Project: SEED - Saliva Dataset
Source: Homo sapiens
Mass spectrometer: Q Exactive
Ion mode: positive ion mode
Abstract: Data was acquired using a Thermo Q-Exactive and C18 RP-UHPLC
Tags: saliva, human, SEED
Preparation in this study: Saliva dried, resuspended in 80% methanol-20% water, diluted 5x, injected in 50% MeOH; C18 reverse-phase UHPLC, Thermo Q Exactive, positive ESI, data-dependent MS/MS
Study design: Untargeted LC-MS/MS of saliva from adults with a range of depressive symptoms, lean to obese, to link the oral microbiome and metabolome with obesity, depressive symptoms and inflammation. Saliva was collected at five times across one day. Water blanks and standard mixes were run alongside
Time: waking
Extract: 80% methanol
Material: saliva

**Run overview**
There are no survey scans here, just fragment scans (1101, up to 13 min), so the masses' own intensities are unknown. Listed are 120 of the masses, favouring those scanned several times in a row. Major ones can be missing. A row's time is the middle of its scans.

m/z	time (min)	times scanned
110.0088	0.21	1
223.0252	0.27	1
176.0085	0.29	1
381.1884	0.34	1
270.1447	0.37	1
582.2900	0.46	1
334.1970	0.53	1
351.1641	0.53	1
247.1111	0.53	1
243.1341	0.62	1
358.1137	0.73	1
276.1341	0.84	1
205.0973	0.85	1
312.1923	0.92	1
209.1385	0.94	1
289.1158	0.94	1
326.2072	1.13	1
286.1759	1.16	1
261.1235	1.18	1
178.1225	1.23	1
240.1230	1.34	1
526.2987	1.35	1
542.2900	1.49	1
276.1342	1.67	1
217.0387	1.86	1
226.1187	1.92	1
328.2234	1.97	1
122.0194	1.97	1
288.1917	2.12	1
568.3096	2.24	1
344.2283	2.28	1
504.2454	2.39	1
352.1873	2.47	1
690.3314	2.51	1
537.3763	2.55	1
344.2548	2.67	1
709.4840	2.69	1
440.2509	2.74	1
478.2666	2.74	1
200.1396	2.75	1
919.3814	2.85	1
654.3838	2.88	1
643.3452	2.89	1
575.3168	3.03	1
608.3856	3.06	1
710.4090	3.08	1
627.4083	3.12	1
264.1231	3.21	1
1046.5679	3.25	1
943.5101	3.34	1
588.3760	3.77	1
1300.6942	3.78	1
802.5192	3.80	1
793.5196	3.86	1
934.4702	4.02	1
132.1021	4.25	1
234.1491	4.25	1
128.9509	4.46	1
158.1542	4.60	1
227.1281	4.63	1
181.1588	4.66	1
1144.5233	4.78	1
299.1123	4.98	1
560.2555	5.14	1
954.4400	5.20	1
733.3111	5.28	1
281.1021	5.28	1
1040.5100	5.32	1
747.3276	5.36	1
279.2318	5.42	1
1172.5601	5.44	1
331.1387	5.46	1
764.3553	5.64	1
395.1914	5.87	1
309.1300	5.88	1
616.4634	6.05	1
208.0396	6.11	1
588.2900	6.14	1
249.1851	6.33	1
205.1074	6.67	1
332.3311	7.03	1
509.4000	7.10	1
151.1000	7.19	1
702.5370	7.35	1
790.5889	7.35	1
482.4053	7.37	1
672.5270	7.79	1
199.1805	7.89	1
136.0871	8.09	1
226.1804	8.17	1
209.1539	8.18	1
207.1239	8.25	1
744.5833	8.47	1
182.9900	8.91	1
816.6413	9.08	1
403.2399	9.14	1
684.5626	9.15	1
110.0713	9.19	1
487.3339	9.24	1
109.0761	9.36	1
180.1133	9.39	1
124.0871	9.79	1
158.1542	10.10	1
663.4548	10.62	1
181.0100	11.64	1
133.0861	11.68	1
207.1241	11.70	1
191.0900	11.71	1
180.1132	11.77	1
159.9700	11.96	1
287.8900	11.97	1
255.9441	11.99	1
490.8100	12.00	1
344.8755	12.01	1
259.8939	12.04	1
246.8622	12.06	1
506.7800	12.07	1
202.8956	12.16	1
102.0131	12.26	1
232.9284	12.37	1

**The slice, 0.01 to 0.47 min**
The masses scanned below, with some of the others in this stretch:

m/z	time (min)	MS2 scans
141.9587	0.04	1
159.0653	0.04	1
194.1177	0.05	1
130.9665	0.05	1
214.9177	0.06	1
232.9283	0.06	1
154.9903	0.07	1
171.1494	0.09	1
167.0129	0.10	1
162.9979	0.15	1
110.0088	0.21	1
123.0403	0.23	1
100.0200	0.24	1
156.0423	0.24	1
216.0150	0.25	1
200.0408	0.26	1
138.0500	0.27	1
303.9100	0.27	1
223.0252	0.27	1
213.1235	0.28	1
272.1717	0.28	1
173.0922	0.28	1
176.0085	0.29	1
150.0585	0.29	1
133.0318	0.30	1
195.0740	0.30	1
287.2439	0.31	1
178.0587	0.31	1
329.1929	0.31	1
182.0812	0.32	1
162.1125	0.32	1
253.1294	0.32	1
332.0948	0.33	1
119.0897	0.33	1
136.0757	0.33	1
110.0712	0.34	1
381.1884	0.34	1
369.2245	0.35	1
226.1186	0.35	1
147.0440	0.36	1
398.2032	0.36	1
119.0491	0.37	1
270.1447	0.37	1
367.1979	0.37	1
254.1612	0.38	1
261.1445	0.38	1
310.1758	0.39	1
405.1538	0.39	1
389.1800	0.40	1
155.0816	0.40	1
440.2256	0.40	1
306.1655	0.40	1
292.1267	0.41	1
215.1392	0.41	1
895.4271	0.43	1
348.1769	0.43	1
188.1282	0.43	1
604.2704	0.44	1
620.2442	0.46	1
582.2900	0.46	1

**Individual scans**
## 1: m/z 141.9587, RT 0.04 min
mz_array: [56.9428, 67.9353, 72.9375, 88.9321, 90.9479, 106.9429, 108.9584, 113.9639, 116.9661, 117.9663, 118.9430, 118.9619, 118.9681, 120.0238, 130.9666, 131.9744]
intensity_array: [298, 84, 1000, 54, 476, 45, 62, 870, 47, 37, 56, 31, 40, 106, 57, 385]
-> Likely inorganic or metal-containing ion.

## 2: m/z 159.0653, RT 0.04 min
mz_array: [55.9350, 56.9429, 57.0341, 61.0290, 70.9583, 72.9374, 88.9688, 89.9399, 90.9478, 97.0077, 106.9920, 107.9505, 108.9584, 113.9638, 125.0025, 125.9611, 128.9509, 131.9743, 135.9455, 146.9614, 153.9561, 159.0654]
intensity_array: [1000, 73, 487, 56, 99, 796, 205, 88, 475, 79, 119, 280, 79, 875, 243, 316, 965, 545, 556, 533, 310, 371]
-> Best ion formula, uncertain: C7H11O4+. A better scan would help confirm this. Some main peaks are unassigned, so the spectrum may be mixed.

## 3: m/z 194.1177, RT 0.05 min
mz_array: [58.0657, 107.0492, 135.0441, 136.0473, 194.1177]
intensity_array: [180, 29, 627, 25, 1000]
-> Tentatively (4-carboxyphenyl)methyl-trimethylazanium, C[N+](C)(C)Cc1ccc(C(=O)O)cc1 (C11H16NO2, [M]+).
Fragment ions: m/z 58.0657 C3H8N+ | m/z 107.0492 C7H7O+ loss of C4H9NO | m/z 135.0441 C8H7O2+ loss of C3H9N | m/z 194.1177 C11H16NO2+ (precursor)
Ranked candidates for C11H16NO2 [M]+: (4-carboxyphenyl)methyl-trimethylazanium, C[N+](C)(C)Cc1ccc(C(=O)O)cc1 58% | (3-carboxyphenyl)methyl-trimethylazanium, C[N+](C)(C)Cc1cccc(C(=O)O)c1 6% | not listed 36%

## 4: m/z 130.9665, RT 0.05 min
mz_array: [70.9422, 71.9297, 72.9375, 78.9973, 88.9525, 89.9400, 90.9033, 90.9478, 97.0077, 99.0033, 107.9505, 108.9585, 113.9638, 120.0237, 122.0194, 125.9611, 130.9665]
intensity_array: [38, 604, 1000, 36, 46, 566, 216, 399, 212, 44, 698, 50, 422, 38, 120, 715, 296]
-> Probably not a sample metabolite as such: iron adduct ion, FeC2H5NO2+.

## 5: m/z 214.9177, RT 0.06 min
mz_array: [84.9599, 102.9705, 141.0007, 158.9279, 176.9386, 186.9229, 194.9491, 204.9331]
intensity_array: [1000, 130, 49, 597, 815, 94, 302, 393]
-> Likely inorganic or metal-containing ion.

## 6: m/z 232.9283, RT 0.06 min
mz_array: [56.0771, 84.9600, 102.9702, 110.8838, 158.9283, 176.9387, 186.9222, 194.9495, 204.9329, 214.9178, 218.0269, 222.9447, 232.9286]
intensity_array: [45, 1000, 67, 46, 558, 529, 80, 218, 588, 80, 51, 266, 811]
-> Likely inorganic or metal-containing ion.

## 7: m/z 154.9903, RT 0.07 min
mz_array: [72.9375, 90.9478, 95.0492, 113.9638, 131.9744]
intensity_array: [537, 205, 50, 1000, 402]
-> Likely inorganic or metal-containing ion.

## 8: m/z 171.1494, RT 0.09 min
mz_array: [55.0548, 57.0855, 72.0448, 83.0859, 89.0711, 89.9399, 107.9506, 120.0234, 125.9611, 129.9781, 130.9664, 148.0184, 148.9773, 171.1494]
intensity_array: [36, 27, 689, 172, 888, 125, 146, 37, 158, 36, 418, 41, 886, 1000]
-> Tentatively 3-Cyclohexyl-1,1-dimethylurea, CN(C)C(=O)NC1CCCCC1 (C9H18N2O, [M+H]+).
Fragment ions: m/z 55.0548 C4H7+ | m/z 72.0448 C3H6NO+ loss of C6H13N | m/z 83.0859 C6H11+ loss of C3H8N2O | m/z 89.0711 C3H9N2O+ loss of C6H10 | m/z 171.1494 C9H19N2O+ (precursor)
Ranked candidates for C9H18N2O [M+H]+: 3-Cyclohexyl-1,1-dimethylurea, CN(C)C(=O)NC1CCCCC1 60% | not listed 40%

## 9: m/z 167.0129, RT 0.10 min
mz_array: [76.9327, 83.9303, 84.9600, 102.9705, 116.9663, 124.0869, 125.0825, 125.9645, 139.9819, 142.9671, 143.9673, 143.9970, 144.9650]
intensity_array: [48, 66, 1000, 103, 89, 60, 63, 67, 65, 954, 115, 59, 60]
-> Likely inorganic or metal-containing ion.

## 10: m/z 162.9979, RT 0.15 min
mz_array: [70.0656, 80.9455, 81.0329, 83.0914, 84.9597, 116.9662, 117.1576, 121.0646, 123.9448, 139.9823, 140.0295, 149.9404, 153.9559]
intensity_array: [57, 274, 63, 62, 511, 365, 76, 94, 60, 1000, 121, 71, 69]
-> Likely inorganic or metal-containing ion.

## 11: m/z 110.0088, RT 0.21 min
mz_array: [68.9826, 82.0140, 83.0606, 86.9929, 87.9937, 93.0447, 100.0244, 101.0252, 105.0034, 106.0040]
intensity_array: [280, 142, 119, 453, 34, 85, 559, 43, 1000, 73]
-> Probably not a sample metabolite as such: magnesium adduct ion, MgC3H4NO2+.

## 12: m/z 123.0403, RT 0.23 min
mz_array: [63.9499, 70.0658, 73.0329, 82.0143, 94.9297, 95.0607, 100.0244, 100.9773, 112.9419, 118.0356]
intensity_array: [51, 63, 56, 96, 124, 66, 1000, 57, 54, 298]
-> Probably not a sample metabolite as such: magnesium adduct ion, MgC4H7N2O+.

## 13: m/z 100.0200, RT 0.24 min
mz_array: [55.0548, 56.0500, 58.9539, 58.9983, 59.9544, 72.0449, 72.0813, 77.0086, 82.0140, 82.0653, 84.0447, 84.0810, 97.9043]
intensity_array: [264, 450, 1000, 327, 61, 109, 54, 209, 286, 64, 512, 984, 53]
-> No formula scored well. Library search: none.

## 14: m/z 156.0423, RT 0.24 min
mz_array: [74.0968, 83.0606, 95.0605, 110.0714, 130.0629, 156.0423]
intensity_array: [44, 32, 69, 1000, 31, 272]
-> Likely inorganic or metal-containing ion. A better scan would help confirm this.

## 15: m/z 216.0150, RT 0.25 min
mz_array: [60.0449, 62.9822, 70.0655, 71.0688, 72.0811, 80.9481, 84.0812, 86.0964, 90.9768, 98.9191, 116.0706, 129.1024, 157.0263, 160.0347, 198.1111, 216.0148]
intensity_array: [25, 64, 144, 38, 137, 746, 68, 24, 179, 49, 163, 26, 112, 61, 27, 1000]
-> Best ion formula, uncertain: C6H8KN3NaO2+. This ion alone may not settle the call.

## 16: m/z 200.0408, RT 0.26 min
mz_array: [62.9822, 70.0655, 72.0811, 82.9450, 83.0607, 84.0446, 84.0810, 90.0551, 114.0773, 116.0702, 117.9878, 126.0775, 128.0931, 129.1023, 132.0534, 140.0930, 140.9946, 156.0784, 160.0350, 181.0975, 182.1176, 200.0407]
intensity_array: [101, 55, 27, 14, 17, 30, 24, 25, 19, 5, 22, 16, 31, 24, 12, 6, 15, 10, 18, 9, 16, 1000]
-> No formula scored well. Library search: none.

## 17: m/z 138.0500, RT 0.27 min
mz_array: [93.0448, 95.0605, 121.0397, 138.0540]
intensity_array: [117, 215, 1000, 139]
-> No formula scored well. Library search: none.

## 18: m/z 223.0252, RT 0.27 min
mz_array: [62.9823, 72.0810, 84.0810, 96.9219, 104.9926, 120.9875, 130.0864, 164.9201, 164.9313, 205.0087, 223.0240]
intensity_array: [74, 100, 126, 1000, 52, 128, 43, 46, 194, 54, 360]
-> No formula scored well. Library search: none.

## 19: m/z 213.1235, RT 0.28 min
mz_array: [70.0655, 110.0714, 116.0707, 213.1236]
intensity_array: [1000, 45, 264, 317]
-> [M+H]+ of C10H16N2O3; probably Pro-Pro, O=C(O)C1CCCN1C(=O)C1CCCN1 or a near isomer. Class: Carboxylic acids and derivatives.
Fragment ions: m/z 70.0655 C4H8N+ | m/z 116.0707 C5H10NO2+ loss of C5H7NO | m/z 213.1236 C10H17N2O3+ (precursor)

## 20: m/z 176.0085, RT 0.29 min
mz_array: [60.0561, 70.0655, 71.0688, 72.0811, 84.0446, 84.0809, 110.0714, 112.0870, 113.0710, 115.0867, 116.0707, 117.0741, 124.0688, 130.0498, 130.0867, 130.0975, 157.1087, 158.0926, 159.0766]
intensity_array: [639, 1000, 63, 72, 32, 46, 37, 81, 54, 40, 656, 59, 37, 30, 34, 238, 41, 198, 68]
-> No formula scored well. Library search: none.

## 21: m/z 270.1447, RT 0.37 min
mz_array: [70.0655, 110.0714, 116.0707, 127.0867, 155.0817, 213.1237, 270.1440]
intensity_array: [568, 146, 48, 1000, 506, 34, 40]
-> [M+H]+ of C12H19N3O4; probably Gly-Pro-Pro, NCC(=O)N1CCCC1C(=O)N1CCCC1C(=O)O or a near isomer. Class: Polypeptides.
Fragment ions: m/z 70.0655 C4H8N+ | m/z 110.0714 C5H8N3+ | m/z 116.0707 C5H10NO2+ | m/z 127.0867 C6H11N2O+ | m/z 155.0817 C7H11N2O2+ | m/z 270.1440 C12H20N3O4+ (precursor)

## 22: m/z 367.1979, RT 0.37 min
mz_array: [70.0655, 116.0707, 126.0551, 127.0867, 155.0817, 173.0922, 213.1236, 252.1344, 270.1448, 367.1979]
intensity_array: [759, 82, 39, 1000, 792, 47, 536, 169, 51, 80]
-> [M+H]+ of C17H26N4O5; a weak lead is NCC(=O)N1CCCC1C(=O)N1CCCC1C(=O)N1CCCC1C(=O)O or something close to it. Class: Polypeptides.
Fragment ions: m/z 70.0655 C4H8N+ | m/z 116.0707 C5H10NO2+ | m/z 127.0867 C6H11N2O+ | m/z 155.0817 C7H11N2O2+ | m/z 173.0922 C7H13N2O3+ | m/z 213.1236 C10H17N2O3+ | m/z 252.1344 C12H18N3O3+ | m/z 270.1448 C12H20N3O4+ loss of C5H7NO | m/z 367.1979 C17H27N4O5+ (precursor)

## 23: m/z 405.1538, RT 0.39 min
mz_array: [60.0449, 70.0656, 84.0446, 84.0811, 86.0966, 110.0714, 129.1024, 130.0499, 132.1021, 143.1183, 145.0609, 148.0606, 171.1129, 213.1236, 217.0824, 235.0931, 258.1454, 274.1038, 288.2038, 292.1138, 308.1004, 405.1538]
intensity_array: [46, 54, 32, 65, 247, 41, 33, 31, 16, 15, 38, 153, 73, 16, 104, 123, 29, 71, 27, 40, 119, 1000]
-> Comes out with scan 22, and the two masses fit one molecule, C17H26N4O5, as [M+H]+ there and [M+K]+ here. [M+K]+ of C17H26N4O5; a weak lead is NCC(=O)N1CCCC1C(=O)N1CCCC1C(=O)N1CCCC1C(=O)O or something close to it. This ion alone may not settle the call.
Fragment ions: m/z 60.0449 C2H6NO+ | m/z 70.0656 C4H8N+ | m/z 84.0446 C4H6NO+ | m/z 84.0811 C5H10N+ | m/z 86.0966 C5H12N+ | m/z 110.0714 C5H8N3+ | m/z 129.1024 C6H13N2O+ | m/z 130.0499 C5H8NO3+ | m/z 132.1021 C6H14NO2+ | m/z 143.1183 C7H15N2O+ | m/z 145.0609 C5H9N2O3+ | m/z 148.0606 C5H10NO4+ | m/z 171.1129 C8H15N2O2+ | m/z 213.1236 C10H17N2O3+ | m/z 217.0824 C8H13N2O5+ | m/z 258.1454 C11H20N3O4+ | m/z 308.1004 C12H19KN3O4+ loss of C5H7NO | m/z 405.1538 C17H26KN4O5+ (precursor)

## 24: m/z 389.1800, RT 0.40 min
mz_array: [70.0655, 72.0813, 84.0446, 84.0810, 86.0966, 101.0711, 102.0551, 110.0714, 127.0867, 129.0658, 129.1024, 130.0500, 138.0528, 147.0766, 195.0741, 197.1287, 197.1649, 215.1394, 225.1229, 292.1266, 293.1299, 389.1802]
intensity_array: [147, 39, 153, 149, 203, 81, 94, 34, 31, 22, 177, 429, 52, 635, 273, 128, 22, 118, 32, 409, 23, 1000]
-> Appears at about the same time as scan 22, and together they fit one molecule, C17H26N4O5, as [M+H]+ there and [M+Na]+ here. The ion is then C17H26N4NaO5+.
Fragment ions: m/z 70.0655 C4H8N+ | m/z 72.0813 C4H10N+ | m/z 84.0446 C4H6NO+ | m/z 84.0810 C5H10N+ | m/z 86.0966 C5H12N+ | m/z 101.0711 C4H9N2O+ | m/z 102.0551 C4H8NO2+ | m/z 110.0714 C5H8N3+ | m/z 127.0867 C6H11N2O+ | m/z 129.1024 C6H13N2O+ | m/z 130.0500 C5H8NO3+ | m/z 138.0528 C5H9NNaO2+ | m/z 147.0766 C5H11N2O3+ | m/z 195.0741 C7H12N2NaO3+ | m/z 197.1287 C10H17N2O2+ | m/z 215.1394 C10H19N2O3+ | m/z 225.1229 C11H17N2O3+ | m/z 292.1266 C12H19N3NaO4+ loss of C5H7NO | m/z 389.1802 C17H26N4NaO5+ (precursor)
Ranked candidates for C17H26N4O5 [M+Na]+: NCC(=O)N1CCCC1C(=O)N1CCCC1C(=O)N1CCCC1C(=O)O 43% | not listed 57%

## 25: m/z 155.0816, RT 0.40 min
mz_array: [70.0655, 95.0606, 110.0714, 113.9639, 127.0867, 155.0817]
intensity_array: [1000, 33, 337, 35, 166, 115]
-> [M+H]+ of C7H10N2O2; a weak lead is Cyclo-prolylglycine, O=C1NCC(=O)N2CCCC12 or something close to it. Class: Carboxylic acids and derivatives.
Fragment ions: m/z 70.0655 C4H8N+ loss of C3H3NO2 | m/z 127.0867 C6H11N2O+ loss of CO | m/z 155.0817 C7H11N2O2+ (precursor)

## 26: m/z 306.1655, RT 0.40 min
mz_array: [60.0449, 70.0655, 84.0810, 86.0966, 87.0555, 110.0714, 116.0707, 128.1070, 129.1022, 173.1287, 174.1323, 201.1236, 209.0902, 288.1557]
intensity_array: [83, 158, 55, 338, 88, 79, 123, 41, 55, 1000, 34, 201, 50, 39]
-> Likely formula C12H23N3O6 ([M+H]+, ion C12H24N3O6+). Class: Polypeptides.
Fragment ions: m/z 60.0449 C2H6NO+ | m/z 70.0655 C4H8N+ | m/z 84.0810 C5H10N+ | m/z 86.0966 C5H12N+ | m/z 87.0555 C3H7N2O+ | m/z 110.0714 C5H8N3+ | m/z 116.0707 C5H10NO2+ | m/z 128.1070 C7H14NO+ | m/z 129.1022 C6H13N2O+ | m/z 173.1287 C8H17N2O2+ | m/z 201.1236 C9H17N2O3+
Ranked candidates for C12H23N3O6 [M+H]+: Ser-Leu-Ser, CC(C)CC(NC(=O)C(N)CO)C(=O)NC(CO)C(=O)O 16% | Ser-Ile-Ser, CCC(C)C(NC(=O)C(N)CO)C(=O)NC(CO)C(=O)O 4% | not listed 80%

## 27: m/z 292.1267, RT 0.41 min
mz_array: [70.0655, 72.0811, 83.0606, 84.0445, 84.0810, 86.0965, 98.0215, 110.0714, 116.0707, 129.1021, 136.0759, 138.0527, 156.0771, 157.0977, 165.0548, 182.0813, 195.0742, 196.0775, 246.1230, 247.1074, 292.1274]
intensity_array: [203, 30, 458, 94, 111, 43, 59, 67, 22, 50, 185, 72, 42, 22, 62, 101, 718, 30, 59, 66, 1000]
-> Elutes with scan 21, and together they fit one molecule, C12H19N3O4, as [M+H]+ there and [M+Na]+ here. The ion is then C12H19N3NaO4+.
Fragment ions: m/z 70.0655 C4H8N+ | m/z 72.0811 C4H10N+ | m/z 83.0606 C4H7N2+ | m/z 84.0445 C4H6NO+ | m/z 84.0810 C5H10N+ | m/z 86.0965 C5H12N+ | m/z 98.0215 C2H5NNaO2+ | m/z 110.0714 C5H8N3+ | m/z 129.1021 C6H13N2O+ | m/z 136.0759 C8H10NO+ | m/z 138.0527 C5H9NNaO2+ | m/z 156.0771 C6H10N3O2+ | m/z 165.0548 C9H9O3+ | m/z 182.0813 C9H12NO3+ | m/z 195.0742 C7H12N2NaO3+ loss of C5H7NO | m/z 292.1274 C12H19N3NaO4+ (precursor)
Ranked candidates for C12H19N3O4 [M+Na]+: Pro-Gly-Pro, O=C(NCC(=O)N1CCCC1C(=O)O)C1CCCN1 43% | Pro-Pro-Gly, O=C(O)CNC(=O)C1CCCN1C(=O)C1CCCN1 18% | Gly-Pro-Pro, NCC(=O)N1CCCC1C(=O)N1CCCC1C(=O)O 5% | not listed 34%

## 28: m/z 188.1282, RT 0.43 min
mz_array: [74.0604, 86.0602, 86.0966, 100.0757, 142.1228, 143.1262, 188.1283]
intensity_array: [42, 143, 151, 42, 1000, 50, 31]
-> [M+H]+ of C9H17NO3; probably 4-methyl-2-(2-oxopropylamino)pentanoic acid, CC(=O)CNC(CC(C)C)C(=O)O or a near isomer. Class: Carboxylic acids and derivatives.
Fragment ions: m/z 74.0604 C3H8NO+ | m/z 86.0602 C4H8NO+ | m/z 86.0966 C5H12N+ | m/z 100.0757 C5H10NO+ loss of C4H8O2 | m/z 142.1228 C8H16NO+ loss of CH2O2 | m/z 188.1283 C9H18NO3+ (precursor)

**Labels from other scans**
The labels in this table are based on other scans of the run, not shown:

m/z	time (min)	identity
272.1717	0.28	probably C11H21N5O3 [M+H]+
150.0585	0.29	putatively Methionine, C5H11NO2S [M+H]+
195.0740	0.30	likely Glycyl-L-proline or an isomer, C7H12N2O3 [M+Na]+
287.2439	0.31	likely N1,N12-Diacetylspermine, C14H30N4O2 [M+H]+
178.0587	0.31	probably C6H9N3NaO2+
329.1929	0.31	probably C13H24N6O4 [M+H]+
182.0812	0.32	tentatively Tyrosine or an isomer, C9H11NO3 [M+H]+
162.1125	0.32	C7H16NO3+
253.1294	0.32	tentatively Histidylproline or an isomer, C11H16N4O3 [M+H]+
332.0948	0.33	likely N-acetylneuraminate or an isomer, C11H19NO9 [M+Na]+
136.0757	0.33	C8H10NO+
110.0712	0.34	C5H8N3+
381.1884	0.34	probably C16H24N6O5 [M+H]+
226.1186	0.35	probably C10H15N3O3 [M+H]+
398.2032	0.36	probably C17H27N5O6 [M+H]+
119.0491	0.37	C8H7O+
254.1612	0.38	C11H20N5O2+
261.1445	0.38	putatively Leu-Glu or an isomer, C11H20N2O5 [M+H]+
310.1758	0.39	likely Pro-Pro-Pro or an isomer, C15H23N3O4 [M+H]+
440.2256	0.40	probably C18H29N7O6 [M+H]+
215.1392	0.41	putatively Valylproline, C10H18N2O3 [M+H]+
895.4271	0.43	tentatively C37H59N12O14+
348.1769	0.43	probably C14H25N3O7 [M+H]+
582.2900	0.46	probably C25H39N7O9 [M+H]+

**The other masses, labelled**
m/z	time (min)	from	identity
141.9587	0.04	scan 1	probably an inorganic or metal-containing ion
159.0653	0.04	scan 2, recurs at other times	tentatively C7H11O4+ (the spectrum may be mixed) (perhaps background, or a peak's tail)
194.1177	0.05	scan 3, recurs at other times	tentatively (4-carboxyphenyl)methyl-trimethylazanium, C11H16NO2 [M]+, usually a lab contaminant (perhaps background, or a peak's tail)
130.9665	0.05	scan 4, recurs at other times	probably an iron adduct ion (perhaps background, or a peak's tail)
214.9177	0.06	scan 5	probably an inorganic or metal-containing ion
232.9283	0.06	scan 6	probably an inorganic or metal-containing ion
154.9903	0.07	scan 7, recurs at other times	probably an inorganic or metal-containing ion (perhaps background, or a peak's tail)
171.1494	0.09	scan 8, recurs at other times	tentatively 3-Cyclohexyl-1,1-dimethylurea, C9H18N2O [M+H]+ (perhaps background, or a peak's tail)
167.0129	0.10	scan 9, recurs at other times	probably an inorganic or metal-containing ion (perhaps background, or a peak's tail)
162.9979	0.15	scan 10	probably an inorganic or metal-containing ion
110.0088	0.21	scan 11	probably a magnesium adduct ion
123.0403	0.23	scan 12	probably a magnesium adduct ion
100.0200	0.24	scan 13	unknown
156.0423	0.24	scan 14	probably an inorganic or metal-containing ion
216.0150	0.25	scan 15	tentatively C6H8KN3NaO2+
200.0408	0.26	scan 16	unknown
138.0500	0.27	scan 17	unknown
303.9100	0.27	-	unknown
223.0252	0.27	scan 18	unknown
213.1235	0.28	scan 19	likely Pro-Pro or an isomer, C10H16N2O3 [M+H]+
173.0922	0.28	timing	probably [M+H]+ of the molecule that gives 195.0740 (likely Glycyl-L-proline or an isomer)
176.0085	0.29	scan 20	unknown
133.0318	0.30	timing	probably [M+H-NH3]+ of the molecule that gives 150.0585 (putatively Methionine)
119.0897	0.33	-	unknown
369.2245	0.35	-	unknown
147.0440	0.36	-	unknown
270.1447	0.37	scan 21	likely Gly-Pro-Pro or an isomer, C12H19N3O4 [M+H]+
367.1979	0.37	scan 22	tentatively NCC(=O)N1CCCC1C(=O)N1CCCC1C(=O)N1CCCC1C(=O)O or an isomer, C17H26N4O5 [M+H]+
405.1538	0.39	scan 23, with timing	probably [M+K]+ of the molecule that gives 367.1979 (tentatively NCC(=O)N1CCCC1C(=O)N1CCCC1C(=O)N1CCCC1C(=O)O or an isomer)
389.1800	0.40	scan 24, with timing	probably [M+Na]+ of the molecule that gives 367.1979 (tentatively NCC(=O)N1CCCC1C(=O)N1CCCC1C(=O)N1CCCC1C(=O)O or an isomer)
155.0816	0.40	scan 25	tentatively Cyclo-prolylglycine or an isomer, C7H10N2O2 [M+H]+
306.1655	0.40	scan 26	probably C12H23N3O6 [M+H]+
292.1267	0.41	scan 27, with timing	probably [M+Na]+ of the molecule that gives 270.1447 (likely Gly-Pro-Pro or an isomer)
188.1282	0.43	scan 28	likely 4-methyl-2-(2-oxopropylamino)pentanoic acid or an isomer, C9H17NO3 [M+H]+
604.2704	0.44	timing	probably [M+Na]+ of the molecule that gives 582.2900 (C25H39N7O9)
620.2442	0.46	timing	probably [M+K]+ of the molecule that gives 582.2900 (C25H39N7O9)

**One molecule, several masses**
- At 0.29 min, 2 masses probably come from one molecule, putatively Methionine (C5H11NO2S): 150.0585 [M+H]+ and 133.0318 [M+H-NH3]+.
- At 0.30 min, 2 masses probably come from one molecule, likely Glycyl-L-proline or an isomer (C7H12N2O3): 195.0740 [M+Na]+ and 173.0922 [M+H]+.
- At 0.37 min, 2 masses probably come from one molecule, likely Gly-Pro-Pro or an isomer (C12H19N3O4): 270.1447 [M+H]+ and 292.1267 [M+Na]+.
- At 0.37 min, 3 masses probably come from one molecule, tentatively NCC(=O)N1CCCC1C(=O)N1CCCC1C(=O)N1CCCC1C(=O)O or an isomer (C17H26N4O5): 367.1979 [M+H]+, 389.1800 [M+Na]+ and 405.1538 [M+K]+.
- At 0.46 min, 3 masses probably come from one molecule, C25H39N7O9: 582.2900 [M+H]+, 604.2704 [M+Na]+ and 620.2442 [M+K]+.